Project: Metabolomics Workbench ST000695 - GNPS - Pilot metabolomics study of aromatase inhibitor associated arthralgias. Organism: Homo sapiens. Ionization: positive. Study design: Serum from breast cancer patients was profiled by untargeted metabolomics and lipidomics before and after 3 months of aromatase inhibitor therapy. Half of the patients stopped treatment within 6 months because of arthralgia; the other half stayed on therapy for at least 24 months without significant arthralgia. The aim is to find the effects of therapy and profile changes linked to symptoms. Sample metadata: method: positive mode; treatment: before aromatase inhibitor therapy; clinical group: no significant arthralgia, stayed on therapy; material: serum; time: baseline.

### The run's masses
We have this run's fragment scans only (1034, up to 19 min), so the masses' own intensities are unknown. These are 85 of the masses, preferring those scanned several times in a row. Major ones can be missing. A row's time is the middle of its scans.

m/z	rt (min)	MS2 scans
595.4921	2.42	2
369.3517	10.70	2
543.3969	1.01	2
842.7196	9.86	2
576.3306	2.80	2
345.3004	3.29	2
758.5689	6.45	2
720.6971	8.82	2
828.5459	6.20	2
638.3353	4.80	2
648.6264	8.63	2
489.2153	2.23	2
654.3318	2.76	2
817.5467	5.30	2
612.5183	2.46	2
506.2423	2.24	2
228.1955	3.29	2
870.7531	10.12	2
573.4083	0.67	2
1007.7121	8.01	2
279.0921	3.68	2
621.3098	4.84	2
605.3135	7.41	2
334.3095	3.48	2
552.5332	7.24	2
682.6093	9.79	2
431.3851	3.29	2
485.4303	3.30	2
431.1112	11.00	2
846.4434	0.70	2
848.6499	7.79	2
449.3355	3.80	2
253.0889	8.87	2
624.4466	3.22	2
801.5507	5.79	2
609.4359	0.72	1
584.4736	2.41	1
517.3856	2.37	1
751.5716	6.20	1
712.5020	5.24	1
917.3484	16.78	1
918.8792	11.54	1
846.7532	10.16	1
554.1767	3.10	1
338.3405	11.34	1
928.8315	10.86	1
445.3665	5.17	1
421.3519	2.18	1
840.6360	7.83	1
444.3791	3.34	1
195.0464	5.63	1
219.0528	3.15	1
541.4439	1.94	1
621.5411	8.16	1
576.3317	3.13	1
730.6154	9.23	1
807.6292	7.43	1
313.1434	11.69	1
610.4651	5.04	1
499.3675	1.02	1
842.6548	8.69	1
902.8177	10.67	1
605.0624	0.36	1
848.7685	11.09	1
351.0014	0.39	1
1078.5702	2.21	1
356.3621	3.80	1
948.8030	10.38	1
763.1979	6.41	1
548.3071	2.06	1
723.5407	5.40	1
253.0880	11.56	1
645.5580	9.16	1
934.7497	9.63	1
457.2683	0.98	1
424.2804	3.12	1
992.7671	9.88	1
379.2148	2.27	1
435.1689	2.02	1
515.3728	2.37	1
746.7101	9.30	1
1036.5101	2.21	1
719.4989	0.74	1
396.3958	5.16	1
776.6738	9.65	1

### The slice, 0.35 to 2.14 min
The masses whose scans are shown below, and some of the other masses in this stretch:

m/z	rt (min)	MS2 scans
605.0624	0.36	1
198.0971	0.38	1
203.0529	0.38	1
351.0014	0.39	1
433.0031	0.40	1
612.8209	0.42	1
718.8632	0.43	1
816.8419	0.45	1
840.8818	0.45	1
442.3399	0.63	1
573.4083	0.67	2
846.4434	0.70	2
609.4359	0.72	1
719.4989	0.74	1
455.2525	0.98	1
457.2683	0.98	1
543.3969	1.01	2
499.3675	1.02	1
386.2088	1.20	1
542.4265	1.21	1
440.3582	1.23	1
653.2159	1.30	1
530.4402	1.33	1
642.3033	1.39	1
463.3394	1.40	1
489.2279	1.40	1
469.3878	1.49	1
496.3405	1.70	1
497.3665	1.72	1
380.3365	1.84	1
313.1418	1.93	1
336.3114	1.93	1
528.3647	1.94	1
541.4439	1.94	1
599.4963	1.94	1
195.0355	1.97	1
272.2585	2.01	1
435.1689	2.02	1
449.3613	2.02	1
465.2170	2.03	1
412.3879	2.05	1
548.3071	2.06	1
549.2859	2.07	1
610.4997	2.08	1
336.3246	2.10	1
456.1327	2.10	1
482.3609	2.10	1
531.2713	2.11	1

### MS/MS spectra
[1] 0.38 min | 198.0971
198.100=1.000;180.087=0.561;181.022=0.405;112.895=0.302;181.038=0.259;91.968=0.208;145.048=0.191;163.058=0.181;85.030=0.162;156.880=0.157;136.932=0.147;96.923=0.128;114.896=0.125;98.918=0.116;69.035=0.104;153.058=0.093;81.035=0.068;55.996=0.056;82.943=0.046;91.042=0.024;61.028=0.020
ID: Losses from the precursor: H2O to 180.087. Fragments with one fitting formula: 81.035 C5H5O+. No confident formula. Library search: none.

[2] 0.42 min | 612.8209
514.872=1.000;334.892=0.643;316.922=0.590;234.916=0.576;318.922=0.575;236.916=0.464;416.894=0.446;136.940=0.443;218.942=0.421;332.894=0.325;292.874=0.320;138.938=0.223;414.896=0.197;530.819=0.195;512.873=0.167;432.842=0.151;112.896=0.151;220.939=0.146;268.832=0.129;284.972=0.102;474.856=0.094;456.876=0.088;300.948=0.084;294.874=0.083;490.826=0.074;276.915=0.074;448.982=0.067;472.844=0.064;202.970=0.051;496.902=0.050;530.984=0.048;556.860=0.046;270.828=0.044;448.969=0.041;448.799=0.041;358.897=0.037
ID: Reads as inorganic or metal-containing ion. Confidence 0.80.

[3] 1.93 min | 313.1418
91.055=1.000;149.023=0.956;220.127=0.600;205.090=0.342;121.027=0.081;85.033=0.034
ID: [M+H]+ of C19H20O4; probably Benzyl butyl phthalate, CCCCOC(=O)c1ccccc1C(=O)OCc1ccccc1 or a near isomer. Confidence 0.79. Class: Benzene and substituted derivatives.
Peak assignments: 91.055 C7H7+; 121.027 C7H5O2+; 149.023 C8H5O3+
Possible structures for C19H20O4 [M+H]+ (probability): Benzyl butyl phthalate, CCCCOC(=O)c1ccccc1C(=O)OCc1ccccc1: 50%; none of these: 50%

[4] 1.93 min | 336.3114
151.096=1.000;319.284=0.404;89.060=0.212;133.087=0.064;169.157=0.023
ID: [M+NH4]+ of C18H38O4; probably Triethylene Glycol Monododecyl Ether, CCCCCCCCCCCCOCCOCCOCCO or a near isomer. Confidence 0.80. Class: Organooxygen compounds.
Peak assignments: 151.096 C6H15O4+; 319.284 C18H39O4+ (loss of NH3)

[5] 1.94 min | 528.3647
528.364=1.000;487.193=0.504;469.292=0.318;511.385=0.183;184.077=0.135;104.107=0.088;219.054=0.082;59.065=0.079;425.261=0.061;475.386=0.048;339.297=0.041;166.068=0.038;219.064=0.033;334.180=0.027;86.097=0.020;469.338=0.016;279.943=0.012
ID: Losses from the precursor: C3H9N to 469.292. Fragments with one fitting formula: 104.107 C5H14NO+. No confident formula. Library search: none.

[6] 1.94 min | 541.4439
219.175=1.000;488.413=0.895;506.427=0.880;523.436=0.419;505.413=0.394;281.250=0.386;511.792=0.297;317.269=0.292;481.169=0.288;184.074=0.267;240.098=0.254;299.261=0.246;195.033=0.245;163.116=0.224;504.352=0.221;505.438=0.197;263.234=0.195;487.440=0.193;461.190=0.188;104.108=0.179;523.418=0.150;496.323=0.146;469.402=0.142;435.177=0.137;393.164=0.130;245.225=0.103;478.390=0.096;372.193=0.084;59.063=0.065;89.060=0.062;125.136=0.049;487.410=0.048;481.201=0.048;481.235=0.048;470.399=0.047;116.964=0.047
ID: Ion formula probably C32H61O6+. This ion alone may not settle the call.

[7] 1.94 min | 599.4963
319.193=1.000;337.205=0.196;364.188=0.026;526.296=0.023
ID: Ion formula probably C34H67N2O6+. This ion alone may not settle the call.

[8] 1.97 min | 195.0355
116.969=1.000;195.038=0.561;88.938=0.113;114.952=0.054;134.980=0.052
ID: Reads as inorganic or metal-containing ion. Confidence 0.80.

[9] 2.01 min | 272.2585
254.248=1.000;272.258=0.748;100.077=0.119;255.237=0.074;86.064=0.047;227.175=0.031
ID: C16H34NO2+; most likely C16H33NO2 as [M+H]+. No structure assigned. Confidence 0.79.
Peak assignments: 100.077 C5H10NO+; 254.248 C16H32NO+ (loss of H2O); 272.258 C16H34NO2+ (precursor)
Possible structures for C16H33NO2 [M+H]+ (probability): CCCCCCCCCCCCN1CCOC(O)C1 (in silico): 11%; none of these: 89%

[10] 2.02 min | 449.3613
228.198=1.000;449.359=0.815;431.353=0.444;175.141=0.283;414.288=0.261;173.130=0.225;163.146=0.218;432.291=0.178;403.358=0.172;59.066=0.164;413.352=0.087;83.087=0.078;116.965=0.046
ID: Ion formula probably C28H49O4+. This ion alone may not settle the call.

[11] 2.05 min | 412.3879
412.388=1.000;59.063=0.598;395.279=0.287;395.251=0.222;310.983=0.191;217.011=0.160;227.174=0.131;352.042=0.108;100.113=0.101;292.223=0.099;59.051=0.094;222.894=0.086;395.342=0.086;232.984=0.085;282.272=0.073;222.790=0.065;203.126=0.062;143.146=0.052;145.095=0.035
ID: Fragments with one fitting formula: 100.113 C6H14N+, 59.051 C3H7O+. No confident formula. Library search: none.

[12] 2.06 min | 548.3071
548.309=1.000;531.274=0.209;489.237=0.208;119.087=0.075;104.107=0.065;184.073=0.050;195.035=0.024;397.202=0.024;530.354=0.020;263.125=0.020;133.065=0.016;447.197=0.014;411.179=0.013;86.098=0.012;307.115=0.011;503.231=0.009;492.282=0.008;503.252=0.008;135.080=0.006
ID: Losses from the precursor: C3H9N to 489.237. Fragments with one fitting formula: 119.087 C9H11+, 104.107 C5H14NO+, 86.098 C5H12N+. No confident formula. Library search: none.

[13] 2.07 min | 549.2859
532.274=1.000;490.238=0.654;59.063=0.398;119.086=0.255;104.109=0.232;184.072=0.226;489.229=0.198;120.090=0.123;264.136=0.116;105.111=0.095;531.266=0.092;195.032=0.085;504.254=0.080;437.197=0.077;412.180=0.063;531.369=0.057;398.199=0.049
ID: Fragments with one fitting formula: 119.086 C9H11+, 104.109 C5H14NO+. No confident formula. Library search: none.

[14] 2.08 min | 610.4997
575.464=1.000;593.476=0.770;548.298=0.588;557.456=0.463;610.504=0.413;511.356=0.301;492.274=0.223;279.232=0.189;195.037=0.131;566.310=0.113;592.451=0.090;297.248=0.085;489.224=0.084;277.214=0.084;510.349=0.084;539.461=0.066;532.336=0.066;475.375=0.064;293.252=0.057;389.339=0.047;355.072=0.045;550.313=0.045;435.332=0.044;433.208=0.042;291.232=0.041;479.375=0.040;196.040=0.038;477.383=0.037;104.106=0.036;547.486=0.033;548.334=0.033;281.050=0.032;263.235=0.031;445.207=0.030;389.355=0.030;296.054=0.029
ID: C36H68NO6+; most likely C36H64O6 as [M+NH4]+. No structure assigned. A better scan would help confirm this. Confidence 0.85.
Peak assignments: 277.214 C18H29O2+; 279.232 C18H31O2+; 291.232 C19H31O2+; 389.339 C26H45O2+; 557.456 C36H61O4+ (loss of 2 H2O + NH3); 575.464 C36H63O5+ (loss of H2O + NH3); 593.476 C36H65O6+ (loss of NH3); 610.504 C36H68NO6+ (precursor)

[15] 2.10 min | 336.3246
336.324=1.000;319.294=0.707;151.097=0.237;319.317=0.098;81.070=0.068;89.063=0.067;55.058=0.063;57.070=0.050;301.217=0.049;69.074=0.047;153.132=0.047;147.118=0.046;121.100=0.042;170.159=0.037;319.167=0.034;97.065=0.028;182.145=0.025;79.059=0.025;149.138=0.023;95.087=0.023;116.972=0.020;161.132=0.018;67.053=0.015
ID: Ion formula probably C22H42NO+. This spectrum alone may not be enough to confirm it.

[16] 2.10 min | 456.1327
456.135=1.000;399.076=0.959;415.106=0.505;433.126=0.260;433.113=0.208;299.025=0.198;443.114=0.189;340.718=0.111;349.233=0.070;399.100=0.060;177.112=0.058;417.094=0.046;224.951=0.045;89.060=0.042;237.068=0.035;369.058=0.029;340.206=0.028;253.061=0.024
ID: Candidate ion formulas, none certain: C16H26NO14+ 0.13. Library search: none.

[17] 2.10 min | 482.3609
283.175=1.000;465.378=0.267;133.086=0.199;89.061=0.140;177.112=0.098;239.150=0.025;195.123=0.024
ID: Ion formula probably C24H53NO6P+.

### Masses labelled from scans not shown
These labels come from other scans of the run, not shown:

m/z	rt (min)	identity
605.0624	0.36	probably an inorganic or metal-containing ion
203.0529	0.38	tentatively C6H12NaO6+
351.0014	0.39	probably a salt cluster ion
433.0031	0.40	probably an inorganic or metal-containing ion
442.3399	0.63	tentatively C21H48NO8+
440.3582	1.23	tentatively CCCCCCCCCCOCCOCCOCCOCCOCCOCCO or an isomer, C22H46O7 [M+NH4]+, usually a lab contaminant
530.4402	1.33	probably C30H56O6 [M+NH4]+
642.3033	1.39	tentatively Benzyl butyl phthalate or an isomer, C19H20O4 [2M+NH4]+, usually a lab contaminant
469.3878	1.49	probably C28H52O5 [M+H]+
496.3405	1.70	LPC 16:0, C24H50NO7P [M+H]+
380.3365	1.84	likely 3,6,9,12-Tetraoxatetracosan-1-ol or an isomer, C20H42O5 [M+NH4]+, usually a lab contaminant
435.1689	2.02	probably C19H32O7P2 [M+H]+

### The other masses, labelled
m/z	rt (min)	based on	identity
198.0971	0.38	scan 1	unknown
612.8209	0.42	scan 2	probably an inorganic or metal-containing ion
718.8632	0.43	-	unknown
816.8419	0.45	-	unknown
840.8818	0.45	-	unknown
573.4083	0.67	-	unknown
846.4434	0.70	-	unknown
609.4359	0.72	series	likely a PEG-type polymer or detergent, in a series 44.026 Da apart in neutral mass
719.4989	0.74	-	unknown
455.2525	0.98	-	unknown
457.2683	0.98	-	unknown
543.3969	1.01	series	likely a PEG-type polymer or detergent, in a series 44.026 Da apart in neutral mass
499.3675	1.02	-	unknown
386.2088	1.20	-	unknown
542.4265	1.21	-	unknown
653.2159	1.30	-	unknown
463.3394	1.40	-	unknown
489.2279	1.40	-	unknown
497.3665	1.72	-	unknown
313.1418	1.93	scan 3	likely Benzyl butyl phthalate or an isomer, C19H20O4 [M+H]+, usually a lab contaminant
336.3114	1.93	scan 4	likely Triethylene Glycol Monododecyl Ether or an isomer, C18H38O4 [M+NH4]+, usually a lab contaminant
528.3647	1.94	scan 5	unknown
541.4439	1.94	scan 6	tentatively C32H61O6+
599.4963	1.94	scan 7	tentatively C34H67N2O6+
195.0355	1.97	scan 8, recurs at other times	probably an inorganic or metal-containing ion (perhaps background, or a peak's tail)
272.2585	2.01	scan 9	probably C16H33NO2 [M+H]+
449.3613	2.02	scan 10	tentatively C28H49O4+
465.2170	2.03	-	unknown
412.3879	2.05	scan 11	unknown
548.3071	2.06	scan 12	unknown
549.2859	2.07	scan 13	unknown
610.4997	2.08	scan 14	probably C36H64O6 [M+NH4]+
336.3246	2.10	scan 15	tentatively C22H42NO+
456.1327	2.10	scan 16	unknown
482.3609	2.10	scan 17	tentatively C24H53NO6P+
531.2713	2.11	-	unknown